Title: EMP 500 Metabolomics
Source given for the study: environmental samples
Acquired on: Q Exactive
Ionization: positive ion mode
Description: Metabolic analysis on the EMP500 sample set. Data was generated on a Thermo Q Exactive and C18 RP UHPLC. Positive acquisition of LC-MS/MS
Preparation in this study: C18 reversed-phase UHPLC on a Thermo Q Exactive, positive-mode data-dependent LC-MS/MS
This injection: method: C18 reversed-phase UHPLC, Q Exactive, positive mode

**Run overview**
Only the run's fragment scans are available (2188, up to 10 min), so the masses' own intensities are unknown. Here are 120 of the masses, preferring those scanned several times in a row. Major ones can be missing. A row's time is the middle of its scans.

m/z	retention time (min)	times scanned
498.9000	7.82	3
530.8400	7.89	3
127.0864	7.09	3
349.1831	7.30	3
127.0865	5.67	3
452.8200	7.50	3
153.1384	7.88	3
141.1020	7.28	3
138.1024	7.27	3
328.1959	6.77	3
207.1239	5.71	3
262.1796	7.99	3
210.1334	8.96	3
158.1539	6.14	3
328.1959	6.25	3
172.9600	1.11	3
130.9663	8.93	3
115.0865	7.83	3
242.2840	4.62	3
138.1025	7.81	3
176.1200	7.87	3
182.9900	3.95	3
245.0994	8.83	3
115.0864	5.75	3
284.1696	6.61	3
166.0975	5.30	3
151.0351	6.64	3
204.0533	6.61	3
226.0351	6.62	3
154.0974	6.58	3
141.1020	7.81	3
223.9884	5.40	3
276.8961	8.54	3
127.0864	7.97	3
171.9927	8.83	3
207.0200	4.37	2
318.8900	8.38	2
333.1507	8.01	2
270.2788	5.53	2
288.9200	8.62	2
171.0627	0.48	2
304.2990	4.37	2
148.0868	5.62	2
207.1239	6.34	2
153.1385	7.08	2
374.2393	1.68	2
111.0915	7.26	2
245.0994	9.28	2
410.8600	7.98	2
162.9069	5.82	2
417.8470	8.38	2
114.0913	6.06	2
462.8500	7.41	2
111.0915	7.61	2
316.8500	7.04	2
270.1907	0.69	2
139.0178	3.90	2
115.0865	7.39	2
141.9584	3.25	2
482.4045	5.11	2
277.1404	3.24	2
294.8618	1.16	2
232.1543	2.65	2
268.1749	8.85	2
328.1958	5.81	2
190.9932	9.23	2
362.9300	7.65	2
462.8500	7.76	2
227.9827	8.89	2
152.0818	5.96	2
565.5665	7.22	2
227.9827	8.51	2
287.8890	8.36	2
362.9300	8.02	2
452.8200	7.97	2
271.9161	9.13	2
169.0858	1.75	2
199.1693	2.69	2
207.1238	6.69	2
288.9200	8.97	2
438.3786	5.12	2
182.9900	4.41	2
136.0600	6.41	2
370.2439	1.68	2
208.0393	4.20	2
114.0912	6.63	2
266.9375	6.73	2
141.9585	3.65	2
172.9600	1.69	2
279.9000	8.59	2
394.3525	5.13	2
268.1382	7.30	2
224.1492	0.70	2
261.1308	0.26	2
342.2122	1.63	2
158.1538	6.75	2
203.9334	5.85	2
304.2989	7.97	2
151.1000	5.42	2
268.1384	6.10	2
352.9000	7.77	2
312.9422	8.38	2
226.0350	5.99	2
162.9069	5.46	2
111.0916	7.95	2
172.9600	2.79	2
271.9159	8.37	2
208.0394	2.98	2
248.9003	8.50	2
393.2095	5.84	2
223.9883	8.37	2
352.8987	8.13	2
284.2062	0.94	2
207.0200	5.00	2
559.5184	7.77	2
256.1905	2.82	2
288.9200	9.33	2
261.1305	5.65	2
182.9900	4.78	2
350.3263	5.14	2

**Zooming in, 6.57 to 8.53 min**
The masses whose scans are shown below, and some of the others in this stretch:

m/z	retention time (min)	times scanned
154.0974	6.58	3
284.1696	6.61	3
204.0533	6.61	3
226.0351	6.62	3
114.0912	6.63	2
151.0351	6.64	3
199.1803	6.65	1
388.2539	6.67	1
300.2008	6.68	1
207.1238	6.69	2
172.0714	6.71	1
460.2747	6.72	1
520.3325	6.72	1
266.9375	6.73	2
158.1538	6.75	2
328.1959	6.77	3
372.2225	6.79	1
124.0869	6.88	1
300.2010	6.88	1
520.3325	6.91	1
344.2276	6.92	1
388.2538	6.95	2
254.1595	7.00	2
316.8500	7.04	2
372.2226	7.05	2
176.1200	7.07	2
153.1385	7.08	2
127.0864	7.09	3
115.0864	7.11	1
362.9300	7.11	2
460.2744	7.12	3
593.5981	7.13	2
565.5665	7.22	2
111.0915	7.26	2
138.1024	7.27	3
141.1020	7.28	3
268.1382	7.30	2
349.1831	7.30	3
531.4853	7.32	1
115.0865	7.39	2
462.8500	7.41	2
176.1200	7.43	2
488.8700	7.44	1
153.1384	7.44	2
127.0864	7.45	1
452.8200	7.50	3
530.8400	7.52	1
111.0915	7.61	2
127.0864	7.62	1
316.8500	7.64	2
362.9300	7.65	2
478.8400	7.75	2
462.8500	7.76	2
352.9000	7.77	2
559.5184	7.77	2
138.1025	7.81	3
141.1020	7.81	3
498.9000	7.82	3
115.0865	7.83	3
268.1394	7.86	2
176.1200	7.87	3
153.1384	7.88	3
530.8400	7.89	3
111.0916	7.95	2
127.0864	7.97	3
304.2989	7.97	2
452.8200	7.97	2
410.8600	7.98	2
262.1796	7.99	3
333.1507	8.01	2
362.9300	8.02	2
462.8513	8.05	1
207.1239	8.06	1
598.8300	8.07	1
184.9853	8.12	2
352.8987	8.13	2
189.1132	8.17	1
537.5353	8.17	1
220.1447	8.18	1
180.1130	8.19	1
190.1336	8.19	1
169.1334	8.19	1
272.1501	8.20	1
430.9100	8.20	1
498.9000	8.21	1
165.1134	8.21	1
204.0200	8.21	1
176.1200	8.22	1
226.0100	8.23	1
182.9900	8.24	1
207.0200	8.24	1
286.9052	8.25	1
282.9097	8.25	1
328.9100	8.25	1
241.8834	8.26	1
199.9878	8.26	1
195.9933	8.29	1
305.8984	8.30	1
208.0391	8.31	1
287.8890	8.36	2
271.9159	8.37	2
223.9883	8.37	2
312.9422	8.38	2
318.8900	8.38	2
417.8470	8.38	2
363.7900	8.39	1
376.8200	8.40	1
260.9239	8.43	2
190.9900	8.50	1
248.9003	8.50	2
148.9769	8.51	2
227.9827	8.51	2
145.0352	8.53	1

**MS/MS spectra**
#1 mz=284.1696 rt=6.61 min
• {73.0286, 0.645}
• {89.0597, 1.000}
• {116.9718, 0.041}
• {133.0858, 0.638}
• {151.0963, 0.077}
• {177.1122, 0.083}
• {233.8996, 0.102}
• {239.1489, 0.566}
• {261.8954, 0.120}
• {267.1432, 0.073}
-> C11H26NO7+; most likely C11H22O7 as [M+NH4]+. No structure assigned. Confidence 0.93.
Peak formulas, by exact mass: 73.0286 C3H5O2+ | 89.0597 C4H9O2+ | 151.0963 C6H15O4+ | 177.1122 C8H17O4+ | 239.1489 C10H23O6+ loss of CH3NO | 267.1432 C11H23O7+ loss of NH3
Ranked candidates for C11H22O7 [M+NH4]+: O=COCCOCCOCCOCCOCCO (in silico) (0.21) | not listed (0.79)

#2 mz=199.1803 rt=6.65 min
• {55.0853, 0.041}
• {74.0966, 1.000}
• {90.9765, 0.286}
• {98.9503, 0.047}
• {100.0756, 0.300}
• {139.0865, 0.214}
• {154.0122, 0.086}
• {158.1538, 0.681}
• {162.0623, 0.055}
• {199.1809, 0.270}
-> Ion formula C11H23N2O+; adduct and structure open. Confidence 0.99. Class: Organic carbonic acids and derivatives.
Peak formulas, by exact mass: 74.0966 C4H12N+ | 100.0756 C5H10NO+ loss of C6H13N | 158.1538 C9H20NO+ loss of C2H3N | 199.1809 C11H23N2O+ (precursor)

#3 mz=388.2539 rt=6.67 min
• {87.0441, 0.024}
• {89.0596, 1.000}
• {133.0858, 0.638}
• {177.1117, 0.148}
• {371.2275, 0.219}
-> Best structure, with high confidence: Octaethylene glycol, OCCOCCOCCOCCOCCOCCOCCOCCO (C16H34O9, [M+NH4]+). Confidence 0.91.
Peak formulas, by exact mass: 89.0596 C4H9O2+ (piece *CCOCCO) | 177.1117 C8H17O4+ (piece *CCOCCOCCOCCO) | 371.2275 C16H35O9+ loss of NH3
Ranked candidates for C16H34O9 [M+NH4]+: Octaethylene glycol, OCCOCCOCCOCCOCCOCCOCCOCCO (0.91) | not listed (0.09)

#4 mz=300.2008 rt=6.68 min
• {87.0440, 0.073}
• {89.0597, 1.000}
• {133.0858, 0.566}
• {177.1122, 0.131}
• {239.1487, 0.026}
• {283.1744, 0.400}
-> Best structure, with high confidence: Hexaethylene glycol, OCCOCCOCCOCCOCCOCCO (C12H26O7, [M+NH4]+). Confidence 0.94.
Peak formulas, by exact mass: 87.0440 C4H7O2+ | 89.0597 C4H9O2+ (piece *CCOCCO) | 283.1744 C12H27O7+ loss of NH3
Ranked candidates for C12H26O7 [M+NH4]+: Hexaethylene glycol, OCCOCCOCCOCCOCCOCCO (0.94) | not listed (0.06)

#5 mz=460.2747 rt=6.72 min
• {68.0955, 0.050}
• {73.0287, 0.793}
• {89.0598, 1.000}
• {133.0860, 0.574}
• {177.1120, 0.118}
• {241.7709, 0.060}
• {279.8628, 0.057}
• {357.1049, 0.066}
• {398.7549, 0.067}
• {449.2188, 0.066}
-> C19H42NO11+; most likely C19H38O11 as [M+NH4]+. No structure assigned. Confidence 0.95. Class: Carboxylic acids and derivatives.
Peak formulas, by exact mass: 73.0287 C3H5O2+ | 89.0598 C4H9O2+ | 177.1120 C8H17O4+
Ranked candidates for C19H38O11 [M+NH4]+: O=COCCOCCOCCOCCOCCOCCOCCOCCOCCO (in silico) (0.21) | not listed (0.79)

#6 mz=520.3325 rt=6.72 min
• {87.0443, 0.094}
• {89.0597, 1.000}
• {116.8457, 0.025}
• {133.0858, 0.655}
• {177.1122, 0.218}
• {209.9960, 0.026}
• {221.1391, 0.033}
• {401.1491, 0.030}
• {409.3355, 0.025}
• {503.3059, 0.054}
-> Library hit: undecaethylene glycol; C22H46O12; [M+NH4]+; OCCOCCOCCOCCOCCOCCOCCOCCOCCOCCOCCO. Stereochemistry is not determined.
Peak formulas, by exact mass: 87.0443 C4H7O2+ | 89.0597 C4H9O2+ (piece *CCOCCO) | 177.1122 C8H17O4+ (piece *CCOCCOCCOCCO) | 221.1391 C10H21O5+ (piece *CCOCCOCCOCCOCCO) | 503.3059 C22H47O12+ loss of NH3

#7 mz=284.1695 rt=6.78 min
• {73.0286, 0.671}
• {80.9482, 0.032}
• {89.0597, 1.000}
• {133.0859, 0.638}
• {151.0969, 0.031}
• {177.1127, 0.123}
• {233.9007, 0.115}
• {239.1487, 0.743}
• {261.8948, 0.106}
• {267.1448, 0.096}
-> C11H26NO7+; most likely C11H22O7 as [M+NH4]+. No structure assigned. Confidence 0.93.
Peak formulas, by exact mass: 73.0286 C3H5O2+ | 89.0597 C4H9O2+ | 177.1127 C8H17O4+ | 239.1487 C10H23O6+ loss of CH3NO | 267.1448 C11H23O7+ loss of NH3
Ranked candidates for C11H22O7 [M+NH4]+: O=COCCOCCOCCOCCOCCO (in silico) (0.21) | not listed (0.79)

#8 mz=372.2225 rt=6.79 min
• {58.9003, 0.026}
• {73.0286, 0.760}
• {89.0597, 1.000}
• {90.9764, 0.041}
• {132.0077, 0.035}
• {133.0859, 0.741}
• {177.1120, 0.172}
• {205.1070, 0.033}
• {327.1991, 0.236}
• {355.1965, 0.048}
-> C15H34NO9+; most likely C15H30O9 as [M+NH4]+. No structure assigned. Confidence 0.99.
Peak formulas, by exact mass: 73.0286 C3H5O2+ | 89.0597 C4H9O2+ | 177.1120 C8H17O4+ | 355.1965 C15H31O9+ loss of NH3
Ranked candidates for C15H30O9 [M+NH4]+: O=COCCOCCOCCOCCOCCOCCOCCO (in silico) (0.22) | O=C(O)CCOCCOCCOCCOCCOCCOCCO (0.05) | not listed (0.73)

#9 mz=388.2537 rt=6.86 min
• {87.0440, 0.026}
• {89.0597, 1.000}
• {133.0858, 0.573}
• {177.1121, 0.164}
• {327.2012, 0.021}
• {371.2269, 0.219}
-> Best structure, with high confidence: Octaethylene glycol, OCCOCCOCCOCCOCCOCCOCCOCCO (C16H34O9, [M+NH4]+). Confidence 0.91.
Peak formulas, by exact mass: 89.0597 C4H9O2+ (piece *CCOCCO) | 177.1121 C8H17O4+ (piece *CCOCCOCCOCCO) | 371.2269 C16H35O9+ loss of NH3
Ranked candidates for C16H34O9 [M+NH4]+: Octaethylene glycol, OCCOCCOCCOCCOCCOCCOCCOCCO (0.91) | not listed (0.09)

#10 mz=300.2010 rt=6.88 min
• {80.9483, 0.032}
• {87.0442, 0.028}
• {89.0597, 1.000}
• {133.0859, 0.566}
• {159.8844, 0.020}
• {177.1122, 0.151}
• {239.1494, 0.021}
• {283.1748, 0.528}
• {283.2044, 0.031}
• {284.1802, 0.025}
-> Best structure, with high confidence: Hexaethylene glycol, OCCOCCOCCOCCOCCOCCO (C12H26O7, [M+NH4]+). Confidence 0.94.
Peak formulas, by exact mass: 89.0597 C4H9O2+ (piece *CCOCCO) | 283.1748 C12H27O7+ loss of NH3
Ranked candidates for C12H26O7 [M+NH4]+: Hexaethylene glycol, OCCOCCOCCOCCOCCOCCO (0.94) | not listed (0.06)

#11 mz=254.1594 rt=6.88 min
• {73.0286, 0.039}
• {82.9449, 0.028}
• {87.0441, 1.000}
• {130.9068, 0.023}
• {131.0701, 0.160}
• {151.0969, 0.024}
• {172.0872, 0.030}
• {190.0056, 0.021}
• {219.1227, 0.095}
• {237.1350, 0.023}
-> Ion formula C10H24NO6+; adduct and structure open. Confidence 1.00.
Peak formulas, by exact mass: 87.0441 C4H7O2+ | 131.0701 C6H11O3+ | 219.1227 C10H19O5+ loss of H2O + NH3

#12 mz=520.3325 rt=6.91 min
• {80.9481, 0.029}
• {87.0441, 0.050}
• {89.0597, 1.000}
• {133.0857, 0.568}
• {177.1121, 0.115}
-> Best structure, with high confidence: undecaethylene glycol, OCCOCCOCCOCCOCCOCCOCCOCCOCCOCCOCCO (C22H46O12, [M+NH4]+). Confidence 0.96. Class: Organooxygen compounds.
Peak formulas, by exact mass: 87.0441 C4H7O2+ | 89.0597 C4H9O2+ (piece *CCOCCO) | 177.1121 C8H17O4+ (piece *CCOCCOCCOCCO)
Ranked candidates for C22H46O12 [M+NH4]+: undecaethylene glycol, OCCOCCOCCOCCOCCOCCOCCOCCOCCOCCOCCO (0.96) | not listed (0.04)

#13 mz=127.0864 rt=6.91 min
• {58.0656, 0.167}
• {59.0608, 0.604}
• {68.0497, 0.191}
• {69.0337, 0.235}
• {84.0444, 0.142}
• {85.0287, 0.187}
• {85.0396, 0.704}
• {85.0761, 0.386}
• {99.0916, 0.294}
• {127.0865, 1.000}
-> Ion formula C6H11N2O+; adduct and structure open. Confidence 1.00.
Peak formulas, by exact mass: 58.0656 C3H8N+ loss of C3H3NO | 59.0608 C2H7N2+ loss of C4H4O | 68.0497 C4H6N+ loss of C2H5NO | 69.0337 C4H5O+ loss of C2H6N2 | 84.0444 C4H6NO+ loss of C2H5N | 85.0396 C3H5N2O+ loss of C3H6 | 85.0761 C4H9N2+ loss of C2H2O | 99.0916 C5H11N2+ loss of CO | 127.0865 C6H11N2O+ (precursor)

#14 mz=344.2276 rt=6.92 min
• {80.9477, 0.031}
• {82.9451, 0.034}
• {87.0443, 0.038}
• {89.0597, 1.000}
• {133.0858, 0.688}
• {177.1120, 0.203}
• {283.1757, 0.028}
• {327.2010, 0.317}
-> Best structure, with high confidence: heptaethylene glycol, OCCOCCOCCOCCOCCOCCOCCO (C14H30O8, [M+NH4]+). Confidence 0.96.
Peak formulas, by exact mass: 89.0597 C4H9O2+ (piece *CCOCCO) | 177.1120 C8H17O4+ (piece *CCOCCOCCOCCO) | 327.2010 C14H31O8+ loss of NH3
Ranked candidates for C14H30O8 [M+NH4]+: heptaethylene glycol, OCCOCCOCCOCCOCCOCCOCCO (0.96) | not listed (0.04)

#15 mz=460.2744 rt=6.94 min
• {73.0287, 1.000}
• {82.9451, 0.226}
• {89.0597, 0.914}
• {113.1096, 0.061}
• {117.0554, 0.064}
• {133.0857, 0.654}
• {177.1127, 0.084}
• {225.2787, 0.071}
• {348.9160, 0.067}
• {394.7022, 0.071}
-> C19H42NO11+; most likely C19H38O11 as [M+NH4]+. No structure assigned. Confidence 0.94.
Peak formulas, by exact mass: 73.0287 C3H5O2+ | 89.0597 C4H9O2+ | 117.0554 C5H9O3+ | 177.1127 C8H17O4+
Ranked candidates for C19H38O11 [M+NH4]+: O=COCCOCCOCCOCCOCCOCCOCCOCCOCCO (in silico) (0.21) | not listed (0.79)

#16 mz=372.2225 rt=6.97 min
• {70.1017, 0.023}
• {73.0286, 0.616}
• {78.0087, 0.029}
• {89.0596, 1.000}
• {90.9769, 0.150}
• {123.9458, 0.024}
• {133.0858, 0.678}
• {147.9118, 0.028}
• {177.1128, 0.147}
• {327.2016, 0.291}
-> C15H34NO9+; most likely C15H30O9 as [M+NH4]+. No structure assigned. Confidence 0.98.
Peak formulas, by exact mass: 73.0286 C3H5O2+ | 89.0596 C4H9O2+ | 177.1128 C8H17O4+ | 327.2016 C14H31O8+ loss of CH3NO
Ranked candidates for C15H30O9 [M+NH4]+: O=COCCOCCOCCOCCOCCOCCOCCO (in silico) (0.22) | O=C(O)CCOCCOCCOCCOCCOCCOCCO (0.05) | not listed (0.73)

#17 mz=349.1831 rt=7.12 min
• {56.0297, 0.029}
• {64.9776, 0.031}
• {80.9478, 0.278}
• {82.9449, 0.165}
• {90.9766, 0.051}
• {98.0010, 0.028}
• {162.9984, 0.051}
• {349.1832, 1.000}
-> Ion formula C14H30NaO8+; adduct and structure open. This ion alone may not settle the call.

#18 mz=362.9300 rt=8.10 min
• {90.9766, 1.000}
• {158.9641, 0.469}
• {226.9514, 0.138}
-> Reads as salt cluster ion. Confidence 0.97.

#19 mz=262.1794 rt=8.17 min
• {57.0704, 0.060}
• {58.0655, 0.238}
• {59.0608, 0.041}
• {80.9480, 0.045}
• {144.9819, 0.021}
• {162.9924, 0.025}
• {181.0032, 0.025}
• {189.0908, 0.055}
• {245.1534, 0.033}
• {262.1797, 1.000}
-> C16H24NO2+; most likely C16H23NO2 as [M+H]+. No structure assigned. This scan alone may not settle the call. Confidence 0.77.
Peak formulas, by exact mass: 57.0704 C4H9+ | 58.0655 C3H8N+ | 189.0908 C12H13O2+ loss of C4H11N | 245.1534 C16H21O2+ loss of NH3 | 262.1797 C16H24NO2+ (precursor)

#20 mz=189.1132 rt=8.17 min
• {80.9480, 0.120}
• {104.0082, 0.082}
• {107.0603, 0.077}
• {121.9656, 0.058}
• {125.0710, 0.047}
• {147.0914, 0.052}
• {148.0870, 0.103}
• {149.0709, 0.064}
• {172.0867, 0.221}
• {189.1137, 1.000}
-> Best ion formula, uncertain: C10H13N4+. May be an in-source fragment.

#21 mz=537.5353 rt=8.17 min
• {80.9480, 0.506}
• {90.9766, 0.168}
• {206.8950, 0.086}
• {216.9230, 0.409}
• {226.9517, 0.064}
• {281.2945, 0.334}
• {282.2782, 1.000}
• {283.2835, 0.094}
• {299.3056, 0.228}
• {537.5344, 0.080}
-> Tentatively N-[2-(hexadecanoylamino)ethyl]hexadecanamide, CCCCCCCCCCCCCCCC(=O)NCCNC(=O)CCCCCCCCCCCCCCC or a related isomer (C34H68N2O2, [M+H]+). This scan alone may not settle the call. Confidence 0.68.
Peak formulas, by exact mass: 281.2945 C18H37N2+ | 282.2782 C18H36NO+ | 299.3056 C18H39N2O+ | 537.5344 C34H69N2O2+ (precursor)

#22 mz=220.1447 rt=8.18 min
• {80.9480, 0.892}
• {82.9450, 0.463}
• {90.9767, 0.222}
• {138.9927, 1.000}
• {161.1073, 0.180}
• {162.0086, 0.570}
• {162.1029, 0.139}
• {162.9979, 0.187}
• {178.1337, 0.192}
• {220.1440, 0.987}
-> Best ion formula, uncertain: C12H18N3O+. Much of the strong signal is not assigned to this ion.

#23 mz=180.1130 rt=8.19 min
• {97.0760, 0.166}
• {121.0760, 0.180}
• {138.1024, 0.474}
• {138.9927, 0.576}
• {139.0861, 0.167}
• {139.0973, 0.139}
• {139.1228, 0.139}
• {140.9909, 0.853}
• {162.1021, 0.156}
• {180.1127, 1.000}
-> C9H14N3O+; most likely C9H13N3O as [M+H]+. No structure assigned.

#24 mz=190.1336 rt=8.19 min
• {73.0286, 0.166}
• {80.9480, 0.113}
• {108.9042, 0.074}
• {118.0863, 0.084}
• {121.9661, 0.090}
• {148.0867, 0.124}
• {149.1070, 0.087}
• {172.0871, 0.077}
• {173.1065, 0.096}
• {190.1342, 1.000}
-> Best ion formula, uncertain: C11H16N3+. This spectrum alone may not be enough to confirm it.

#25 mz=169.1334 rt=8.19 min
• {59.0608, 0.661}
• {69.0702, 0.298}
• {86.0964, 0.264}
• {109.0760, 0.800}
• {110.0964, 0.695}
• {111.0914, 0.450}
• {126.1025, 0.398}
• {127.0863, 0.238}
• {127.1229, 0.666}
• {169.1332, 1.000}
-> C9H17N2O+; most likely C9H16N2O as [M+H]+. No structure assigned. Confidence 0.82.
Peak formulas, by exact mass: 59.0608 C2H7N2+ | 69.0702 C5H9+ | 86.0964 C5H12N+ loss of C4H5NO | 109.0760 C6H9N2+ loss of C3H8O | 110.0964 C7H12N+ loss of C2H5NO | 111.0914 C6H11N2+ loss of C3H6O | 127.0863 C6H11N2O+ loss of C3H6 | 127.1229 C7H15N2+ loss of C2H2O | 169.1332 C9H17N2O+ (precursor)

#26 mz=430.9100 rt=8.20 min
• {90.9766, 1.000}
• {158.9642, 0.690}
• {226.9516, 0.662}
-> Reads as salt cluster ion. Confidence 0.80.

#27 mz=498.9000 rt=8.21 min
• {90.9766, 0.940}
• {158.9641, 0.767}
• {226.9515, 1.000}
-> Reads as salt cluster ion. Confidence 0.96.

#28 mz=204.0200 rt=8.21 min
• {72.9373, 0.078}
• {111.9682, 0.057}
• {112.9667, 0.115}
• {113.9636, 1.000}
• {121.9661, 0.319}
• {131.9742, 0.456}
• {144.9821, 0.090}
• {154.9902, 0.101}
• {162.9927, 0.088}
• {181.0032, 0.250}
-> Reads as inorganic or metal-containing ion. Confidence 0.80.

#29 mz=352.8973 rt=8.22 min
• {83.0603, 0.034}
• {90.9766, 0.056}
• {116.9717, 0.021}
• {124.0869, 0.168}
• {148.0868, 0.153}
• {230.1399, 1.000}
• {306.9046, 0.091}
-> Reads as inorganic or metal-containing ion. This scan alone may not settle the call. Confidence 0.78.

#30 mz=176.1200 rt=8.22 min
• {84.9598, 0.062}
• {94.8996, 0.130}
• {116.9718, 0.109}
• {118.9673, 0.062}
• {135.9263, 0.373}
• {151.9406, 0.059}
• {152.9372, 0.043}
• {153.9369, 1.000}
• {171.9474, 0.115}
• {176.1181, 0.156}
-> Reads as inorganic or metal-containing ion. Confidence 0.80.

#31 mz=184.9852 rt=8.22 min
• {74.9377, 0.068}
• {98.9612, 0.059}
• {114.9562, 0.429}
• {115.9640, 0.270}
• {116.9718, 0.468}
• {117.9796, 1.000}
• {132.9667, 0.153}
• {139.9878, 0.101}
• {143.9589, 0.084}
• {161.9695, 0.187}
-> Reads as inorganic or metal-containing ion. Confidence 0.80.

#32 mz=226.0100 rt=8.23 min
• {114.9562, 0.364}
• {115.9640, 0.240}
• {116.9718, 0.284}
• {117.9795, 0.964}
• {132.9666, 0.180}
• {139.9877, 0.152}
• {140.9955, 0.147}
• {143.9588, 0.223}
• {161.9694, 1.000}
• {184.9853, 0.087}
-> Reads as inorganic or metal-containing ion. Confidence 0.80.

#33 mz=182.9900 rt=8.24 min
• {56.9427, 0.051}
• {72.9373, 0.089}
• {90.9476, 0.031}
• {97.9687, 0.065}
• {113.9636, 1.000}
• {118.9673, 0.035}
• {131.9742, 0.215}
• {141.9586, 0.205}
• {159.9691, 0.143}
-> Reads as inorganic or metal-containing ion. Confidence 0.80.

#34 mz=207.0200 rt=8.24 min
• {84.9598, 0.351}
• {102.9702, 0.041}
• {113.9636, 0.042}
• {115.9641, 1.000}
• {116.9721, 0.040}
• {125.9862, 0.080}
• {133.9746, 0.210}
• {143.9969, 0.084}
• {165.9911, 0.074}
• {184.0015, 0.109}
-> Reads as inorganic or metal-containing ion. Confidence 0.80.

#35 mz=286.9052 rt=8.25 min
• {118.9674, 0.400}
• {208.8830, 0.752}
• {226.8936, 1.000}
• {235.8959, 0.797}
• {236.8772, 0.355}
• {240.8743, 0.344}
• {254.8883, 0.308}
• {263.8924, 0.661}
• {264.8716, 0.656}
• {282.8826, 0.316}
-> Reads as inorganic or metal-containing ion. Confidence 0.80.

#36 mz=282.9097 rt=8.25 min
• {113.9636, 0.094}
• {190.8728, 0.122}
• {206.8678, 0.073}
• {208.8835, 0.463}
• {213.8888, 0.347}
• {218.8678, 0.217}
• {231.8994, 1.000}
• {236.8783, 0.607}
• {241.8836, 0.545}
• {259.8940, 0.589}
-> Reads as inorganic or metal-containing ion. Confidence 0.80.

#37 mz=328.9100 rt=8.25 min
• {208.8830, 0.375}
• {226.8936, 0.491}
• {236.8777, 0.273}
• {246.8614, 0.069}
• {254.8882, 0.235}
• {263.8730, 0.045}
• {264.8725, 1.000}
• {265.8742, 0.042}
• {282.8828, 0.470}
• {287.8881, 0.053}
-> Reads as inorganic or metal-containing ion. Confidence 0.80.

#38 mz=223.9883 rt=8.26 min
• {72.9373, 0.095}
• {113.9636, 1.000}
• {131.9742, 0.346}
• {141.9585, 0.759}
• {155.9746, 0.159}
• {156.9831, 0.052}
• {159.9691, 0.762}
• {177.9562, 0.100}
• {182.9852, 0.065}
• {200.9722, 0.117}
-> Reads as inorganic or metal-containing ion. Confidence 0.80.

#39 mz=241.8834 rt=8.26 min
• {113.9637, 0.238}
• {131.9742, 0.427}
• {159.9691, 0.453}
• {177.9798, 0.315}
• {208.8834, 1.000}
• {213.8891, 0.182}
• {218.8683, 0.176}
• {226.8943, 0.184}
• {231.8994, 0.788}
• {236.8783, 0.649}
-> Reads as inorganic or metal-containing ion. Confidence 0.80.

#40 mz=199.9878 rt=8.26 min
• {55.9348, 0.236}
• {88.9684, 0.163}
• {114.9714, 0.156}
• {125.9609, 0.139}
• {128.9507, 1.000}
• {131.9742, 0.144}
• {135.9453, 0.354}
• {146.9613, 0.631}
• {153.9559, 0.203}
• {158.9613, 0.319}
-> Reads as inorganic or metal-containing ion. Confidence 0.80.

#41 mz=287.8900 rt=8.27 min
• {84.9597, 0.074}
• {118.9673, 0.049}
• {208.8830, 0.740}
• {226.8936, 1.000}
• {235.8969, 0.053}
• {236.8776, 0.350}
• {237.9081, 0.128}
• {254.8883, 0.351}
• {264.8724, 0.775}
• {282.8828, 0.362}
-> Reads as inorganic or metal-containing ion. Confidence 0.80.

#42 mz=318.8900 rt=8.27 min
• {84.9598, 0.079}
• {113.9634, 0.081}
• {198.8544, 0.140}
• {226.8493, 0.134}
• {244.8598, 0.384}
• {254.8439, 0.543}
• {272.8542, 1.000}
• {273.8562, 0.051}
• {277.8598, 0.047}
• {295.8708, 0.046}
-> Reads as inorganic or metal-containing ion. Confidence 0.80.

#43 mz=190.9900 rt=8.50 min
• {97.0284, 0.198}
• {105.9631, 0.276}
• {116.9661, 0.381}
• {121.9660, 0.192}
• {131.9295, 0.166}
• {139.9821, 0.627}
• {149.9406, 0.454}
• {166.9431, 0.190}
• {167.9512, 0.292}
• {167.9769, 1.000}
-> Reads as inorganic or metal-containing ion. Confidence 0.80.

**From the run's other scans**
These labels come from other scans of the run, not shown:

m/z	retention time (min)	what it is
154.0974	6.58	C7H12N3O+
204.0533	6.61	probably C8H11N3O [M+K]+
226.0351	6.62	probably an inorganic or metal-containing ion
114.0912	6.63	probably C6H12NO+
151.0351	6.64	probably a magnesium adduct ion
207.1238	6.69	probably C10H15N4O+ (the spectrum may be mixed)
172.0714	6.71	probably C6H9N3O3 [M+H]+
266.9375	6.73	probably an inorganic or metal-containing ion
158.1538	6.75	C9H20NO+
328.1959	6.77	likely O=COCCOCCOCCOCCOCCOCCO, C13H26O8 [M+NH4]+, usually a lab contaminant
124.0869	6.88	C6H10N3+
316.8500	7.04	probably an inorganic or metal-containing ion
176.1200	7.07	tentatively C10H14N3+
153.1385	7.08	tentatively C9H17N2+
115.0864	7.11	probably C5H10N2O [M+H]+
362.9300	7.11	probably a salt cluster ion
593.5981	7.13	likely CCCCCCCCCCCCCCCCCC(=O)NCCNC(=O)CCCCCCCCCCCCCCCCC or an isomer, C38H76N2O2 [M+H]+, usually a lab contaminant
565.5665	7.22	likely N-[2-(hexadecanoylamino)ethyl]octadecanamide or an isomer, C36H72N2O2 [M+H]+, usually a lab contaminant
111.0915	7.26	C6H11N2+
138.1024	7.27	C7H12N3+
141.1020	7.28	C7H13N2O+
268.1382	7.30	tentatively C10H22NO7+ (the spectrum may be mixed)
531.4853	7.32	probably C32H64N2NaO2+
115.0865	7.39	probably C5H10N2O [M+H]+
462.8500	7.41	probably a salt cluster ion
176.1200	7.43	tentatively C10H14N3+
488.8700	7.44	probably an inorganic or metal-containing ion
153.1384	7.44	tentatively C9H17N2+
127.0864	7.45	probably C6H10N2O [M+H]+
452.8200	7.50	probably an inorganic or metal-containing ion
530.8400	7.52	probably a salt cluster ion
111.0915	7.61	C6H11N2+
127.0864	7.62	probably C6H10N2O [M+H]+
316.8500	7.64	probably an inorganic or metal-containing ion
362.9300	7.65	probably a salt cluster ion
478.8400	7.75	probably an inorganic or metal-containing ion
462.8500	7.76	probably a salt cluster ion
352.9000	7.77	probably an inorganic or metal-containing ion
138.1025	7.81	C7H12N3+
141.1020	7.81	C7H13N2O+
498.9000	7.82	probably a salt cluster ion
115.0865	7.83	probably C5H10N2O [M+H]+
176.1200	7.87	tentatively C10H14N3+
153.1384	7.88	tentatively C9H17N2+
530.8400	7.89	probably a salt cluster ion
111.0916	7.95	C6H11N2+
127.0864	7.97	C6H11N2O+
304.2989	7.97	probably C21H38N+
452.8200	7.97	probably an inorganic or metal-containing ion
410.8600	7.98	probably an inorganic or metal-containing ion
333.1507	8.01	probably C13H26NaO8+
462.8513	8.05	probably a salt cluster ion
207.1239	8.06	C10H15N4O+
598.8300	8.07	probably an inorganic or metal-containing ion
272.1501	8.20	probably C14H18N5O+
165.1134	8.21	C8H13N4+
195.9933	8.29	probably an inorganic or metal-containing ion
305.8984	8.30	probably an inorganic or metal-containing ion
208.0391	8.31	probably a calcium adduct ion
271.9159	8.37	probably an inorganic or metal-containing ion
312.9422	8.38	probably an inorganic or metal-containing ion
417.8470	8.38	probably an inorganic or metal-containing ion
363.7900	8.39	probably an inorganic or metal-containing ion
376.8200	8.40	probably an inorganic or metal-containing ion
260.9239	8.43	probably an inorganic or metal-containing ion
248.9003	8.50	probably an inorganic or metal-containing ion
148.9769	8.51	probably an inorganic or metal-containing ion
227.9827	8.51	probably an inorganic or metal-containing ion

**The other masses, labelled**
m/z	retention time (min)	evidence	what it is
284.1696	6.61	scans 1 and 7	probably C11H22O7 [M+NH4]+
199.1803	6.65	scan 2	C11H23N2O+
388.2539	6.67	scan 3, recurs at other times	Octaethylene glycol, C16H34O9 [M+NH4]+, usually a lab contaminant (perhaps background, or a peak's tail)
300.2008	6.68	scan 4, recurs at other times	Hexaethylene glycol, C12H26O7 [M+NH4]+, usually a lab contaminant (perhaps background, or a peak's tail)
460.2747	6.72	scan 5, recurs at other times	probably C19H38O11 [M+NH4]+ (perhaps background, or a peak's tail)
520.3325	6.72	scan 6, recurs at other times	putatively undecaethylene glycol, C22H46O12 [M+NH4]+, usually a lab contaminant (perhaps background, or a peak's tail)
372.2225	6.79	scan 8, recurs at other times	probably C15H30O9 [M+NH4]+ (perhaps background, or a peak's tail)
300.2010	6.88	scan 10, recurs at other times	Hexaethylene glycol, C12H26O7 [M+NH4]+, usually a lab contaminant (perhaps background, or a peak's tail)
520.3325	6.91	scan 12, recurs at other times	undecaethylene glycol, C22H46O12 [M+NH4]+, usually a lab contaminant (perhaps background, or a peak's tail)
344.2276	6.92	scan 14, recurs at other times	heptaethylene glycol, C14H30O8 [M+NH4]+, usually a lab contaminant (perhaps background, or a peak's tail)
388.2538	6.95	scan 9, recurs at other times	Octaethylene glycol, C16H34O9 [M+NH4]+, usually a lab contaminant (perhaps background, or a peak's tail)
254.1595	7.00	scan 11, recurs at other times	C10H24NO6+ (perhaps background, or a peak's tail)
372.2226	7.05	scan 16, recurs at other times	probably C15H30O9 [M+NH4]+ (perhaps background, or a peak's tail)
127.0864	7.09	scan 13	C6H11N2O+
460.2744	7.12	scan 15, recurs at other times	probably C19H38O11 [M+NH4]+ (perhaps background, or a peak's tail)
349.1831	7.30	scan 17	probably C14H30NaO8+
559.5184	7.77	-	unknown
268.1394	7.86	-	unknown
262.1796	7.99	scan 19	probably C16H23NO2 [M+H]+
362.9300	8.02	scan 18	probably a salt cluster ion
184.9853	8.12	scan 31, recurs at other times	probably an inorganic or metal-containing ion (perhaps background, or a peak's tail)
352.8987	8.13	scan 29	probably an inorganic or metal-containing ion
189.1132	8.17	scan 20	tentatively C10H13N4+
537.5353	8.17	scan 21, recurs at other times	tentatively N-[2-(hexadecanoylamino)ethyl]hexadecanamide or an isomer, C34H68N2O2 [M+H]+, usually a lab contaminant (perhaps background, or a peak's tail)
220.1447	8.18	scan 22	tentatively C12H18N3O+ (the spectrum may be mixed)
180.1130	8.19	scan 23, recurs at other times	probably C9H13N3O [M+H]+ (perhaps background, or a peak's tail)
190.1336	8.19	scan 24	tentatively C11H16N3+
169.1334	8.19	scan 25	probably C9H16N2O [M+H]+
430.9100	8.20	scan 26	probably a salt cluster ion
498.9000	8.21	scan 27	probably a salt cluster ion
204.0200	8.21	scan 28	probably an inorganic or metal-containing ion
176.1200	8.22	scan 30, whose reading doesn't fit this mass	unknown
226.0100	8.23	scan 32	probably an inorganic or metal-containing ion
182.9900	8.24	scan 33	probably an inorganic or metal-containing ion
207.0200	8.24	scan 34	probably an inorganic or metal-containing ion
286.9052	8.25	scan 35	probably an inorganic or metal-containing ion
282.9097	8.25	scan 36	probably an inorganic or metal-containing ion
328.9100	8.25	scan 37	probably an inorganic or metal-containing ion
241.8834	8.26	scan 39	probably an inorganic or metal-containing ion
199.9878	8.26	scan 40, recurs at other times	probably an inorganic or metal-containing ion (perhaps background, or a peak's tail)
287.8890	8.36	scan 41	probably an inorganic or metal-containing ion
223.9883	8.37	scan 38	probably an inorganic or metal-containing ion
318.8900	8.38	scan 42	probably an inorganic or metal-containing ion
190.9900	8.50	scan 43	probably an inorganic or metal-containing ion
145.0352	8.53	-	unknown